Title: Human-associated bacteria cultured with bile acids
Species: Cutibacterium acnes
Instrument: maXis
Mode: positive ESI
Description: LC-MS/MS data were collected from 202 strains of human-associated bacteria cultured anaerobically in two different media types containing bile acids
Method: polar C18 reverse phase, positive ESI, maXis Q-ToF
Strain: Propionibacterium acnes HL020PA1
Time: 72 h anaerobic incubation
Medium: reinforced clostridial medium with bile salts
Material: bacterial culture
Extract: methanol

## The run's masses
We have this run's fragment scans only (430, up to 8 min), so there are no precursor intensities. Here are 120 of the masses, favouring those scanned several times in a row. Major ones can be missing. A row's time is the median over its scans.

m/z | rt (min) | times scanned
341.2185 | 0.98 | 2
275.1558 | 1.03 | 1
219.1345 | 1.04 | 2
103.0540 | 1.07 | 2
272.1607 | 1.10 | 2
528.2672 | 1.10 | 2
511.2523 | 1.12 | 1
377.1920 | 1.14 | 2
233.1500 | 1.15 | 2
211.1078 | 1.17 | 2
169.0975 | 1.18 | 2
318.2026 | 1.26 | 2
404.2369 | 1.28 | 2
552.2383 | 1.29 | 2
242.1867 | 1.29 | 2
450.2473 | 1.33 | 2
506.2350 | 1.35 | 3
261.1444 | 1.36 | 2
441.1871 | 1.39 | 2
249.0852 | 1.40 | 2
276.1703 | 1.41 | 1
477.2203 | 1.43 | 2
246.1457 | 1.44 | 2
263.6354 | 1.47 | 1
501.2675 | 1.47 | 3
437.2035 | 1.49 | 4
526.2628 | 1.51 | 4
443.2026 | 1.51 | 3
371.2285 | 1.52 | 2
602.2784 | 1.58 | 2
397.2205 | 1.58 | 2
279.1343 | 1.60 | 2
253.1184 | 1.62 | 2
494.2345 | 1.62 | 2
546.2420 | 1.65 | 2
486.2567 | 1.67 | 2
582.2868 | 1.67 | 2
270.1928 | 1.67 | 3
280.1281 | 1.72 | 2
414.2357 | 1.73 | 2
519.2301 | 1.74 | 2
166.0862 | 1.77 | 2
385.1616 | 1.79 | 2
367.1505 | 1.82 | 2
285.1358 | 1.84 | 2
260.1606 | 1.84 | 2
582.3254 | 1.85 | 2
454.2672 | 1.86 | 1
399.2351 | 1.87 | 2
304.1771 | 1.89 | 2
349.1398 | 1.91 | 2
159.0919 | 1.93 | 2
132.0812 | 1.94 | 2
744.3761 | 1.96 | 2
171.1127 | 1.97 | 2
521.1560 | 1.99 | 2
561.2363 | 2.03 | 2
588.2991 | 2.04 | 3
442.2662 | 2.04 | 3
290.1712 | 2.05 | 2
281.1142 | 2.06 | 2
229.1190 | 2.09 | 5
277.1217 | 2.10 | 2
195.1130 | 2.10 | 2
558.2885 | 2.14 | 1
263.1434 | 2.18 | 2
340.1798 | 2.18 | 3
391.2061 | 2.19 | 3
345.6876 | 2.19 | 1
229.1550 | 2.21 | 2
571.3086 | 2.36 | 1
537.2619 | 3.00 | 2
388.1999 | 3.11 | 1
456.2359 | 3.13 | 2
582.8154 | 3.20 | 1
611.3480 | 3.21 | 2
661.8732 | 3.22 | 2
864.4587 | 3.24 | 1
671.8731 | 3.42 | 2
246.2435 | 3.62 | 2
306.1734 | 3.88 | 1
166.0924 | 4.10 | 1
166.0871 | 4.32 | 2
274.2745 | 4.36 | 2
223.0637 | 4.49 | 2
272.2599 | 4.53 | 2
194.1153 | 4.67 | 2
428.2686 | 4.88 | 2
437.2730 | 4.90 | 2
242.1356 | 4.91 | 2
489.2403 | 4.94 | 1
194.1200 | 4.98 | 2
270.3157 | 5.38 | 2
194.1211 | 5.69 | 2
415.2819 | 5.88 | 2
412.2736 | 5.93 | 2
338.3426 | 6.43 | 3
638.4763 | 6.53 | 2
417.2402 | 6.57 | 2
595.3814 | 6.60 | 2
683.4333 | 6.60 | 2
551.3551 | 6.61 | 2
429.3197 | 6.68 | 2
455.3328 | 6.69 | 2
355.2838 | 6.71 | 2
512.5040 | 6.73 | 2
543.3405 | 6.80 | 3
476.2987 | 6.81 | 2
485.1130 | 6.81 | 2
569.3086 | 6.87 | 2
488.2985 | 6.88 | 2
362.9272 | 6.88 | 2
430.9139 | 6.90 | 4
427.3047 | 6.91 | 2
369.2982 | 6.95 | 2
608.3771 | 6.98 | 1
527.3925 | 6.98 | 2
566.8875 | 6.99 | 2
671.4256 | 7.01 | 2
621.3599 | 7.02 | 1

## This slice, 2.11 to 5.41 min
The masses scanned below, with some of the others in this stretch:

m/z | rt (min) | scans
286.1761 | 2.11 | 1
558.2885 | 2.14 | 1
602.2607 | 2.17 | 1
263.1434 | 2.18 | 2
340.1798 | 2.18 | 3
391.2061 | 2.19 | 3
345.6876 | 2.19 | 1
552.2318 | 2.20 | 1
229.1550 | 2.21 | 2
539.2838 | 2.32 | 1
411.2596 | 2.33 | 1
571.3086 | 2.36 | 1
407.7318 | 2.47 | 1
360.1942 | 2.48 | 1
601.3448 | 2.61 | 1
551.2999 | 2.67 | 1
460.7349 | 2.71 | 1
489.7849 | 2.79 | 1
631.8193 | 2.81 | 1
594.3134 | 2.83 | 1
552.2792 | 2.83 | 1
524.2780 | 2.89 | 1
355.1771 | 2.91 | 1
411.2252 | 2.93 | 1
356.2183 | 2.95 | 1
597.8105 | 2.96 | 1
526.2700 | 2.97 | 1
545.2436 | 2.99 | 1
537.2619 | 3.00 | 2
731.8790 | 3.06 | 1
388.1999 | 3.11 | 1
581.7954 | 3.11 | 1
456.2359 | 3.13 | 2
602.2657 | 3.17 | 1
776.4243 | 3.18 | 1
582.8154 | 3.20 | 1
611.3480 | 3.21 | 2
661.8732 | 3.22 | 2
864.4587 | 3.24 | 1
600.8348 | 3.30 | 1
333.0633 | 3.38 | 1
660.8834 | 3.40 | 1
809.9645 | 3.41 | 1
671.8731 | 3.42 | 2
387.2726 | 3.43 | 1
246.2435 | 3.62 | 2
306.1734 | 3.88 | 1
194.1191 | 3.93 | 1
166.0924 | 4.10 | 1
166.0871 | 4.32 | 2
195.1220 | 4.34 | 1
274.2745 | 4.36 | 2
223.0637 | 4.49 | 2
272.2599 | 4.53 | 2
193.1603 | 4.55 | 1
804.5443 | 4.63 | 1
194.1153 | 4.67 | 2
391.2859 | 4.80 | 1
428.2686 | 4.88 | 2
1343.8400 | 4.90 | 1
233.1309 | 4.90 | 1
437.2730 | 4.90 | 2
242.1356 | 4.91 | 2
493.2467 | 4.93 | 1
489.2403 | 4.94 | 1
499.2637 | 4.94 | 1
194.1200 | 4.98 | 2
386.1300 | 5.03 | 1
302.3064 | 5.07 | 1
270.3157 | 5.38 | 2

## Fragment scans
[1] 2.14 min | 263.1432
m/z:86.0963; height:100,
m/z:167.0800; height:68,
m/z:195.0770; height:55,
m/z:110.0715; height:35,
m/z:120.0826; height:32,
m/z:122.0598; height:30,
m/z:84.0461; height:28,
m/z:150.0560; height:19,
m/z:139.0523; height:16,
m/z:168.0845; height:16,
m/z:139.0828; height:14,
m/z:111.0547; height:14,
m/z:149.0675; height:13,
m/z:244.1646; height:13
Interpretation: Ion formula probably C11H23N2O3S+. This scan alone may not settle the call.

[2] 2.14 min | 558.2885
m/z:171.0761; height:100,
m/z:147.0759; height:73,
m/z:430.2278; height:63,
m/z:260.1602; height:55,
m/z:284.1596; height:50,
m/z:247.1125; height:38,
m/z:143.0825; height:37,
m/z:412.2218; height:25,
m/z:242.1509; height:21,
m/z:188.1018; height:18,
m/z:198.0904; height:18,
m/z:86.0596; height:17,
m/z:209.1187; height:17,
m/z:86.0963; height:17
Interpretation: C23H40N7O9+; most likely C23H39N7O9 as [M+H]+. No structure assigned. This scan alone may not settle the call.
Fragment ions: 284.1596 C13H22N3O4+; 247.1125 C18H15O+; 242.1509 C11H20N3O3+; 209.1187 C15H15N+•; 198.0904 C13H12NO+; 171.0761 C7H11N2O3+; 147.0759 C5H11N2O3+; 86.0963 C5H12N+; 86.0596 C4H8NO+

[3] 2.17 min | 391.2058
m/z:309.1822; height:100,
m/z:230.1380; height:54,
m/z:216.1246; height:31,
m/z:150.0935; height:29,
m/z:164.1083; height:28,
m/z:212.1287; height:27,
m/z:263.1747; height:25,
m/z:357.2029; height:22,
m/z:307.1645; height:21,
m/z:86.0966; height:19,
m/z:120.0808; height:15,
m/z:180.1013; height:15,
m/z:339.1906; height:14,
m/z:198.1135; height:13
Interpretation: C17H31N2O8+; most likely C17H30N2O8 as [M+H]+. No structure assigned. This scan alone may not settle the call.
Fragment ions: 309.1822 C16H25N2O4+; 307.1645 C16H23N2O4+; 263.1747 C15H23N2O2+; 230.1380 C11H20NO4+; 212.1287 C11H18NO3+; 198.1135 C10H16NO3+; 180.1013 C10H14NO2+; 120.0808 C8H10N+; 86.0966 C5H12N+
Ranked candidates for C17H30N2O8 [M+H]+: 13% CC(C)CC(NCC(=O)C(O)C(O)C(O)CO)C(=O)N1CCCC1C(=O)O (in silico); 87% something else

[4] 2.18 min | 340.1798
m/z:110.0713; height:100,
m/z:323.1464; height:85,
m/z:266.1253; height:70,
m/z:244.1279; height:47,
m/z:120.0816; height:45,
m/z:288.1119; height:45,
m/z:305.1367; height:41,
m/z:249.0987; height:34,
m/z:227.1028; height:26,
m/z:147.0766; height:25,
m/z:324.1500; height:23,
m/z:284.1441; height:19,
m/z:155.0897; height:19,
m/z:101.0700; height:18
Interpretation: Low-mass fragments fit 120.0816 C8H10N+, 101.0700 C4H9N2O+. Possible markers: 120.0816 (phenylalanine immonium). No formula scored well. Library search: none.

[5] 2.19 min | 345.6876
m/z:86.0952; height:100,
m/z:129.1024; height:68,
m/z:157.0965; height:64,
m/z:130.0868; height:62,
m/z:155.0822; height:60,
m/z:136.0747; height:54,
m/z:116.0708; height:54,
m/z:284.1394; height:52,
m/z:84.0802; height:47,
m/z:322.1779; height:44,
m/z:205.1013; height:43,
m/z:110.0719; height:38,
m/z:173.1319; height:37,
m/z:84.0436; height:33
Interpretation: Low-mass fragments fit 130.0868 C6H12NO2+, 129.1024 C6H13N2O+, 116.0708 C5H10NO2+, 84.0802 C5H10N+, 84.0436 C4H6NO+. Possible markers: 84.0802 (lysine or pipecolate immonium), 84.0436 (glutamate or glutamine fragment). No formula scored well. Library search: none.

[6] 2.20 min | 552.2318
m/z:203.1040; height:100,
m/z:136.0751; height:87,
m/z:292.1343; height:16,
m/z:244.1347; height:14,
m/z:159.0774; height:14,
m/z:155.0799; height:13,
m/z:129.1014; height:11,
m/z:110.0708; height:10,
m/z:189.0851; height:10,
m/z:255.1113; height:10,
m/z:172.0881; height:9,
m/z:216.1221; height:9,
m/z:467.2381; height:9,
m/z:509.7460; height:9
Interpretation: C24H34N5O10+; most likely C24H33N5O10 as [M+H]+. No structure assigned. This scan alone may not settle the call.
Fragment ions: 292.1343 C19H18NO2+; 216.1221 C10H18NO4+; 203.1040 C11H13N3O+•; 155.0799 C5H9N5O+•; 136.0751 C8H10NO+; 129.1014 C6H13N2O+; 110.0708 C5H8N3+
Ranked candidates for C24H33N5O10 [M+H]+: 44% CC(NC(=O)C(N)CC(=O)O)C(=O)NC(Cc1ccc(O)cc1)C(=O)N1CCCC1C(=O)NC(CO)C(=O)O; 56% something else

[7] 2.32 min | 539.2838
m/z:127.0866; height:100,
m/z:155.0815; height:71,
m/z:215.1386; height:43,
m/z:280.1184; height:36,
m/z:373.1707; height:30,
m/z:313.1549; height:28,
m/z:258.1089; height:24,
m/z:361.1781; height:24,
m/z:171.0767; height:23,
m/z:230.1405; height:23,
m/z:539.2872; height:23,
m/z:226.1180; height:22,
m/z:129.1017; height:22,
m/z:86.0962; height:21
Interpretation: C24H39N6O8+; most likely C24H38N6O8 as [M+H]+. No structure assigned.
Fragment ions: 539.2872 C24H39N6O8+ precursor; 373.1707 C15H25N4O7+; 361.1781 C22H23N3O2+•; 313.1549 C18H21N2O3+; 258.1089 C10H16N3O5+; 230.1405 C12H16N5+; 226.1180 C10H16N3O3+; 215.1386 C10H19N2O3+; 171.0767 C7H11N2O3+; 155.0815 C7H11N2O2+; 129.1017 C6H13N2O+; 127.0866 C6H11N2O+; 86.0962 C5H12N+
Ranked candidates for C24H38N6O8 [M+H]+: 12% CC(C)C(NC(=O)C1CCCN1C(=O)CNC(=O)C1CC(O)CN1C(=O)C1CCCN1C(=O)CN)C(=O)O (in silico); 88% something else

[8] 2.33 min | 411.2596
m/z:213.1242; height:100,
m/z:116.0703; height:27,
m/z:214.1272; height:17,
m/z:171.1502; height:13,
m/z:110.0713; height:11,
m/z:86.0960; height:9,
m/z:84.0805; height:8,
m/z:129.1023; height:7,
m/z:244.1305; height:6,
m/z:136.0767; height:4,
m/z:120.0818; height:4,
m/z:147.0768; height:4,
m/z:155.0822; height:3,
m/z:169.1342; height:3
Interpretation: Likely CC(C)C(N)C(=O)NC(C(=O)N1CCCC1C(=O)N1CCCC1C(=O)O)C(C)C or a close isomer (C20H34N4O5, [M+H]+).
Fragment ions: 213.1242 C10H17N2O3+; 129.1023 C6H13N2O+; 116.0703 C5H10NO2+; 110.0713 C5H8N3+; 86.0960 C5H12N+; 84.0805 C5H10N+

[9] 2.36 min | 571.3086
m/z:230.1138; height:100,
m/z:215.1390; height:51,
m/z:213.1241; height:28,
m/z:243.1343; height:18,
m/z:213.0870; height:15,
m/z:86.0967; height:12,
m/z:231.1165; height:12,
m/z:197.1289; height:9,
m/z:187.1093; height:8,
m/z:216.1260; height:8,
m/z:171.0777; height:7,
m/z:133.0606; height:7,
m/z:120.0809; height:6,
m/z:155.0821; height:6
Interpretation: Ion formula probably C25H43N6O9+.
Fragment ions: 230.1138 C9H16N3O4+; 215.1390 C10H19N2O3+; 213.1241 C10H17N2O3+; 197.1289 C10H17N2O2+; 155.0821 C7H11N2O2+; 133.0606 C4H9N2O3+; 120.0809 C8H10N+; 86.0967 C5H12N+
Ranked candidates for C25H42N6O9 [M+H]+: 29% CCC(C)C(NC(=O)C(N)CCC(=O)O)C(=O)NC(C(=O)N1CCCC1C(=O)NC(CC(N)=O)C(=O)O)C(C)C; 71% something else

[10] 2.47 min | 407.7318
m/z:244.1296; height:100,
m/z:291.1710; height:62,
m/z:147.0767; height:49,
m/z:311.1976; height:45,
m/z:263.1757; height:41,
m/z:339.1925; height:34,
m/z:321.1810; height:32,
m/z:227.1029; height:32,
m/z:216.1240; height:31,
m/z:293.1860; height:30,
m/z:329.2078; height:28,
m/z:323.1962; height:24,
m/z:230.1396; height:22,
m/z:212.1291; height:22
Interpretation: No formula scored well. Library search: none.

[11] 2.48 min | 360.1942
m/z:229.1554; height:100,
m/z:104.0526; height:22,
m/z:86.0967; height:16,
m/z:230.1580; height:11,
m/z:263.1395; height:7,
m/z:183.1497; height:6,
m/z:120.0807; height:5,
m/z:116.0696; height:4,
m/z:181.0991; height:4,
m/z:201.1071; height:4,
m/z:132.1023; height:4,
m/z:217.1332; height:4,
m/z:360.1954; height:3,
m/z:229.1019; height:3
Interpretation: C16H30N3O4S+; most likely C16H29N3O4S as [M+H]+. No structure assigned.
Fragment ions: 360.1954 C16H30N3O4S+ precursor; 263.1395 C14H19N2O3+; 229.1554 C11H21N2O3+; 183.1497 C10H19N2O+; 120.0807 C8H10N+; 116.0696 C5H10NO2+; 104.0526 C4H10NS+; 86.0967 C5H12N+
Ranked candidates for C16H29N3O4S [M+H]+: 26% Met-Pro-Ile, CCC(C)C(NC(=O)C1CCCN1C(=O)C(N)CCSC)C(=O)O; 21% Met-Pro-Leu, CSCCC(N)C(=O)N1CCCC1C(=O)NC(CC(C)C)C(=O)O; 53% something else

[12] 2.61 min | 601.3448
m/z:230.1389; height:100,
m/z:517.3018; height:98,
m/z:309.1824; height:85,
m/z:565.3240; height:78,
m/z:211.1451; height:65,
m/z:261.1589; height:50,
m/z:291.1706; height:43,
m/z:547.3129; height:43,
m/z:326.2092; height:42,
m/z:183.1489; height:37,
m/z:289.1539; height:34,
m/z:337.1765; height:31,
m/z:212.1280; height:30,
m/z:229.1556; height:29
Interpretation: C28H49N4O10+; most likely C28H48N4O10 as [M+H]+. No structure assigned.
Fragment ions: 565.3240 C28H45N4O8+; 547.3129 C28H43N4O7+; 337.1765 C17H25N2O5+; 309.1824 C16H25N2O4+; 291.1706 C16H23N2O3+; 289.1539 C16H21N2O3+; 261.1589 C15H21N2O2+; 230.1389 C11H20NO4+; 229.1556 C11H21N2O3+; 212.1280 C11H18NO3+; 211.1451 C11H19N2O2+; 183.1489 C10H19N2O+

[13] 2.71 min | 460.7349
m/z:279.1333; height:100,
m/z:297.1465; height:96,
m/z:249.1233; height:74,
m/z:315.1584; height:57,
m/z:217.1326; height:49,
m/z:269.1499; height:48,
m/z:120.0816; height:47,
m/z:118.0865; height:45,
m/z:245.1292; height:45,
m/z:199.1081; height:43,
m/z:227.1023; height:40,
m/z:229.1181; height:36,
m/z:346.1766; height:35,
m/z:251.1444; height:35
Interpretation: Low-mass fragments fit 120.0816 C8H10N+, 118.0865 C5H12NO2+. Possible markers: 120.0816 (phenylalanine immonium). No formula scored well. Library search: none.

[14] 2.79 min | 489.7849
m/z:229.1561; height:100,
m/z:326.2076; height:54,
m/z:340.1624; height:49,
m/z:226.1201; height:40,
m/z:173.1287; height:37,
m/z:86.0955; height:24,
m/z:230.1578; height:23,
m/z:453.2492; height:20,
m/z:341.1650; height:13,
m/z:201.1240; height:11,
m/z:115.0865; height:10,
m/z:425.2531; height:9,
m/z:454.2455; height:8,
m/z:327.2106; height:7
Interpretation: Low-mass fragments fit 115.0865 C5H11N2O+, 86.0955 C5H12N+. Possible markers: 86.0955 (leucine or isoleucine immonium). No formula scored well. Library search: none.

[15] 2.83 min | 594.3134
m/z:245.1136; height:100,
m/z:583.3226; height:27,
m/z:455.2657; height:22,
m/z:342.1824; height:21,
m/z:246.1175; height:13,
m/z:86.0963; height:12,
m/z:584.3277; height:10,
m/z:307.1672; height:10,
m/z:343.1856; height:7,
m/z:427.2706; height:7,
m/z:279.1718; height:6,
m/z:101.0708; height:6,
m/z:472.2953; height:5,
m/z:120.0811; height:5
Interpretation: Low-mass fragments fit 120.0811 C8H10N+, 101.0708 C4H9N2O+, 86.0963 C5H12N+. No formula scored well. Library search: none.

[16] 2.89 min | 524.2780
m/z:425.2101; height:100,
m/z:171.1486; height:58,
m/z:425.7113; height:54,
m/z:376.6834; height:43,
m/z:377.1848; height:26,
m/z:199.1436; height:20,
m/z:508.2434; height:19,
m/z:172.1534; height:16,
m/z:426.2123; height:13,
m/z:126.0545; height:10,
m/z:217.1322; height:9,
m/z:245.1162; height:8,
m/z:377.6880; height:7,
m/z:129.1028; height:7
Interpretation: Low-mass fragments fit 129.1028 C6H13N2O+. No formula scored well. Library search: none.

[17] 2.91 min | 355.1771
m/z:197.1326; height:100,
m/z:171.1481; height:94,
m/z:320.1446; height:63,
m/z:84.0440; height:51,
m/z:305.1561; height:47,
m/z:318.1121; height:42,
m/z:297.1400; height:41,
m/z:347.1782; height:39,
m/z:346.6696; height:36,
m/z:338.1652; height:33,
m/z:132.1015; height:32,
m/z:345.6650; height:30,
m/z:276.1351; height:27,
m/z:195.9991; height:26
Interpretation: Ion formula probably C19H23N4O3+. This scan alone may not settle the call. Much of the strong signal is not assigned to this ion.

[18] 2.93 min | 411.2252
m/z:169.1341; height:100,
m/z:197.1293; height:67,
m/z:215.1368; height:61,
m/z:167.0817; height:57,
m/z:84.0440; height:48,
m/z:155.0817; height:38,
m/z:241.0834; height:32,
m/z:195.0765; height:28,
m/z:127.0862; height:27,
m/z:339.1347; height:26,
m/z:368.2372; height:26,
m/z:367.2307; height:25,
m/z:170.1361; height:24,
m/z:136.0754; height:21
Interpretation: Ion formula probably C19H31N4O6+. This scan alone may not settle the call.
Fragment ions: 197.1293 C10H17N2O2+; 195.0765 C9H11N2O3+; 169.1341 C9H17N2O+; 167.0817 C8H11N2O2+; 155.0817 C7H11N2O2+; 136.0754 C8H10NO+; 127.0862 C6H11N2O+; 84.0440 C4H6NO+

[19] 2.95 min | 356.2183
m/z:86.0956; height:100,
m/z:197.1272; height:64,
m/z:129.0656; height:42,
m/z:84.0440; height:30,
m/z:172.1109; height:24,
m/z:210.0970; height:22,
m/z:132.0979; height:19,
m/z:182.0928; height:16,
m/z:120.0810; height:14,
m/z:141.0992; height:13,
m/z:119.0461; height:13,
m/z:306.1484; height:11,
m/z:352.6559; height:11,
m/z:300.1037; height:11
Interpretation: Ion formula probably C17H30N3O5+.
Fragment ions: 182.0928 C8H12N3O2+; 129.0656 C5H9N2O2+; 120.0810 C8H10N+; 119.0461 C3H7N2O3+; 86.0956 C5H12N+; 84.0440 C4H6NO+

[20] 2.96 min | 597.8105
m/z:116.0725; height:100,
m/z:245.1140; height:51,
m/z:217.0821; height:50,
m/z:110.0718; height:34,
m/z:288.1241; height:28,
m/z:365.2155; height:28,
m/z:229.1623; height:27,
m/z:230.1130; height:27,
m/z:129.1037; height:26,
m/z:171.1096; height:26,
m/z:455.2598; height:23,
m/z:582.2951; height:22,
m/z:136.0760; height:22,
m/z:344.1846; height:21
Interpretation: Low-mass fragments fit 136.0760 C8H10NO+. Possible markers: 136.0760 (tyrosine immonium). No formula scored well. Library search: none.

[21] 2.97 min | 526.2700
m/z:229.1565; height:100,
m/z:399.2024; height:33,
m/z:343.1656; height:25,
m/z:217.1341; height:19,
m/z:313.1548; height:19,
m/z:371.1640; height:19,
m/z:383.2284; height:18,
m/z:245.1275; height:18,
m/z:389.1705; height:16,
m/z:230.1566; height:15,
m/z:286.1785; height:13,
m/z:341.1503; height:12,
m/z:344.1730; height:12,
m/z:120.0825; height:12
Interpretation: No formula scored well. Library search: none.

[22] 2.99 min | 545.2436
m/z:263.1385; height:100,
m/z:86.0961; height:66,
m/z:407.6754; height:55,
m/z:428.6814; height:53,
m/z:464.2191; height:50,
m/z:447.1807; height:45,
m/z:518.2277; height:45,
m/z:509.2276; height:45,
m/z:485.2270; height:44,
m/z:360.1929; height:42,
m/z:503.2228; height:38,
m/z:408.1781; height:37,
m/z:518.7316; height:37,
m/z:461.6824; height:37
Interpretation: Low-mass fragments fit 86.0961 C5H12N+. Possible markers: 86.0961 (leucine or isoleucine immonium). No formula scored well. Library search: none.

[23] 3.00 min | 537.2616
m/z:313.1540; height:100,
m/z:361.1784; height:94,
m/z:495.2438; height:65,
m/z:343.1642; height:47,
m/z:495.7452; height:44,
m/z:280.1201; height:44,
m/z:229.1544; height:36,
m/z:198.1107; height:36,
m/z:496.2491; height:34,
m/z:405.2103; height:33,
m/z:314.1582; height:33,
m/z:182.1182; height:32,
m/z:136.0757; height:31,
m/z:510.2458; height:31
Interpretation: No formula scored well. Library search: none.

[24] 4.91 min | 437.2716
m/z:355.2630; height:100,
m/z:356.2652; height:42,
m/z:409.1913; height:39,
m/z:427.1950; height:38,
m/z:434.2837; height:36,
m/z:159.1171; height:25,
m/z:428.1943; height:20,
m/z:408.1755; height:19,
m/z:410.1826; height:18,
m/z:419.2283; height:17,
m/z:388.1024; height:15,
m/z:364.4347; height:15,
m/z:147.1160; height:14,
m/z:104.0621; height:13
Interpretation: Ion formula probably C25H41O4S+. This scan alone may not settle the call. Much of the strong signal is not assigned to this ion.

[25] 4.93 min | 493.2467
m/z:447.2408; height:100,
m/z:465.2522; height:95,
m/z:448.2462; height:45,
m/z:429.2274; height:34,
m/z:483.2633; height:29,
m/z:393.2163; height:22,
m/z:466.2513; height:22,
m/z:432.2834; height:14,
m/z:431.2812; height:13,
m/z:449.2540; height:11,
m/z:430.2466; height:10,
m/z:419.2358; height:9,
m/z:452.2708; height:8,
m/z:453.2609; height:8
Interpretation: Ion formula probably C27H33N4O5+. This scan alone may not settle the call.
Fragment ions: 465.2522 C26H33N4O4+; 449.2540 C26H33N4O3+; 447.2408 C26H31N4O3+; 429.2274 C26H29N4O2+; 393.2163 C24H29N2O3+

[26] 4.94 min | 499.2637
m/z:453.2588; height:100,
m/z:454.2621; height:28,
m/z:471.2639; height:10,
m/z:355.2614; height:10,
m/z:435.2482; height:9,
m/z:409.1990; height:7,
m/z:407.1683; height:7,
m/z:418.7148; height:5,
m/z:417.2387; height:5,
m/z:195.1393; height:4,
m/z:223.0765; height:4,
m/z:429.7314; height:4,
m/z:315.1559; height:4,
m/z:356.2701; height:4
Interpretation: Ion formula probably C27H40NaO7+. This scan alone may not settle the call.
Fragment ions: 453.2588 C26H38NaO5+; 435.2482 C26H36NaO4+; 223.0765 C15H11O2+

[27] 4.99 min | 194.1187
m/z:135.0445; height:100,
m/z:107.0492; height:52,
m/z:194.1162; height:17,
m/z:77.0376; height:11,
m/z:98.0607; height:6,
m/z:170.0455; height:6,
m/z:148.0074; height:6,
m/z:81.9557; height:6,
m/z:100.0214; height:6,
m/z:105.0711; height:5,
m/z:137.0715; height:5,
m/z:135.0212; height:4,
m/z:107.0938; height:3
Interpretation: The ion is C11H16NO2+. This scan alone may not settle the call.
Fragment ions: 194.1162 C11H16NO2+ precursor; 135.0445 C8H7O2+; 107.0492 C7H7O+; 98.0607 C5H8NO+; 77.0376 C6H5+

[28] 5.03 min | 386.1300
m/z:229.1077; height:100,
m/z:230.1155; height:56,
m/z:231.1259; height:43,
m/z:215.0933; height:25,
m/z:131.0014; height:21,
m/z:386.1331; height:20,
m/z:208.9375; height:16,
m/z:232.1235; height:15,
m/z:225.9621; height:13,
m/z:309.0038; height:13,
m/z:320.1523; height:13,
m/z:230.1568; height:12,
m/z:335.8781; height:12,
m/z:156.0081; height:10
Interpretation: C18H20N5O3S+; most likely C18H19N5O3S as [M+H]+. No structure assigned. This scan alone may not settle the call.
Fragment ions: 320.1523 C18H18N5O+; 231.1259 C14H17NO2+•; 230.1155 C12H14N4O+•; 229.1077 C12H13N4O+; 215.0933 C11H11N4O+

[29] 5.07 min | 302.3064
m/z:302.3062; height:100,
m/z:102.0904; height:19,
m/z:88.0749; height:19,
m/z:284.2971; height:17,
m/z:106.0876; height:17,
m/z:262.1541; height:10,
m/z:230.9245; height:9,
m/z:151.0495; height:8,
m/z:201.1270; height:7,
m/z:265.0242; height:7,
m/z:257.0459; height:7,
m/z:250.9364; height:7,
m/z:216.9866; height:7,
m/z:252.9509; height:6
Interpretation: The ion is C18H40NO2+.

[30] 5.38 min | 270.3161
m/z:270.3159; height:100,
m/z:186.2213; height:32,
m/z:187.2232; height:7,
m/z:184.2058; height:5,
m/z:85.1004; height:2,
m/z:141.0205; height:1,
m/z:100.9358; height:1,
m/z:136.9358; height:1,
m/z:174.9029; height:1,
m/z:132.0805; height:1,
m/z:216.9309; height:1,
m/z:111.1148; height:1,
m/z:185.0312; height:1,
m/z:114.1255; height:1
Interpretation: The ion is C18H40N+. This scan alone may not settle the call.
Fragment ions: 270.3159 C18H40N+ precursor; 186.2213 C12H28N+; 184.2058 C12H26N+; 85.1004 C6H13+

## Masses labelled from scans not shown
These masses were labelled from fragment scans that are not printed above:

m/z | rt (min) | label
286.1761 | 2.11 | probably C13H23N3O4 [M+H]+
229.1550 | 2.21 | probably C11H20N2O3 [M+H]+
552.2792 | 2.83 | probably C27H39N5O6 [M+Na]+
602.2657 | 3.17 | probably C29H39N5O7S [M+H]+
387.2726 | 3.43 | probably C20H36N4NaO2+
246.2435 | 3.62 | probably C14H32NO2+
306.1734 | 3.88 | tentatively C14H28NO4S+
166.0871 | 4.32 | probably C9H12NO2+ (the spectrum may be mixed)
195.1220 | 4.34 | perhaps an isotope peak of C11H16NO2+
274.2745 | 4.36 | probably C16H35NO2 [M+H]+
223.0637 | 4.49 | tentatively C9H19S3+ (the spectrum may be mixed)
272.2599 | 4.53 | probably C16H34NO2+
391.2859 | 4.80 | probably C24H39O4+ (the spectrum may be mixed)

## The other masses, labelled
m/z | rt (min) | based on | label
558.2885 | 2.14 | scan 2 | probably C23H39N7O9 [M+H]+
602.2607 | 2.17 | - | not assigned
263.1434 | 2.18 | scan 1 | tentatively C11H23N2O3S+
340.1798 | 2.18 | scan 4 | not assigned
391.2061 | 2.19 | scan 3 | probably C17H30N2O8 [M+H]+
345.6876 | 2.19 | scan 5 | not assigned
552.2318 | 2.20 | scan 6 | probably C24H33N5O10 [M+H]+
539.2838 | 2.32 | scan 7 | probably C24H38N6O8 [M+H]+
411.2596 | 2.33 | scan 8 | likely CC(C)C(N)C(=O)NC(C(=O)N1CCCC1C(=O)N1CCCC1C(=O)O)C(C)C or an isomer, C20H34N4O5 [M+H]+
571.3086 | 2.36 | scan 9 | tentatively C25H43N6O9+
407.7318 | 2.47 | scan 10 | not assigned
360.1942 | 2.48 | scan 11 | probably C16H29N3O4S [M+H]+
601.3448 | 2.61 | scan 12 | probably C28H48N4O10 [M+H]+
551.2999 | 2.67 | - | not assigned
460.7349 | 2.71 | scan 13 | not assigned
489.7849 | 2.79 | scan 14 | not assigned
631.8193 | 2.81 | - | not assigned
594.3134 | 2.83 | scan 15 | not assigned
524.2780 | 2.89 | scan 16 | not assigned
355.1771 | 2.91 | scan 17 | tentatively C19H23N4O3+ (the spectrum may be mixed)
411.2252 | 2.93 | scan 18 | tentatively C19H31N4O6+
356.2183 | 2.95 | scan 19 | tentatively C17H30N3O5+
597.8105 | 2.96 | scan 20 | not assigned
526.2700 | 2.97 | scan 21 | not assigned
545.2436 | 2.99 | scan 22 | not assigned
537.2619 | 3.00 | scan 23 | not assigned
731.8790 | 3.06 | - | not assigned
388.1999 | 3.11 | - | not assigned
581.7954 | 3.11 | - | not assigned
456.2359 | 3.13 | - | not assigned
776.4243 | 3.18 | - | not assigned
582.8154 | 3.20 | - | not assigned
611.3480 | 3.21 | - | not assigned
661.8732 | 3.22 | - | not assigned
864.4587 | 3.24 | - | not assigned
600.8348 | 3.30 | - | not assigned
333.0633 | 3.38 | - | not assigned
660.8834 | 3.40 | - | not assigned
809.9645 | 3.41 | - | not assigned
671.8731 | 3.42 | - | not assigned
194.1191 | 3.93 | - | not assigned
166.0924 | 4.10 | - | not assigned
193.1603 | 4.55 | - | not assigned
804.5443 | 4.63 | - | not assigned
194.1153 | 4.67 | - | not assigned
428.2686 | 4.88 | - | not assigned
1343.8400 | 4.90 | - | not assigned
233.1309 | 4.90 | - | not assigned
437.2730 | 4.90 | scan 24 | tentatively C25H41O4S+ (the spectrum may be mixed)
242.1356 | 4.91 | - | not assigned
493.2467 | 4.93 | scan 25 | tentatively C27H33N4O5+
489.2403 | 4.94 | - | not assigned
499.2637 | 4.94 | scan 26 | tentatively C27H40NaO7+
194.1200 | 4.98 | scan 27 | probably C11H16NO2+
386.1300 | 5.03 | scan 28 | probably C18H19N5O3S [M+H]+
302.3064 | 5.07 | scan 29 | probably C18H40NO2+
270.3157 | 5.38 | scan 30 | probably C18H40N+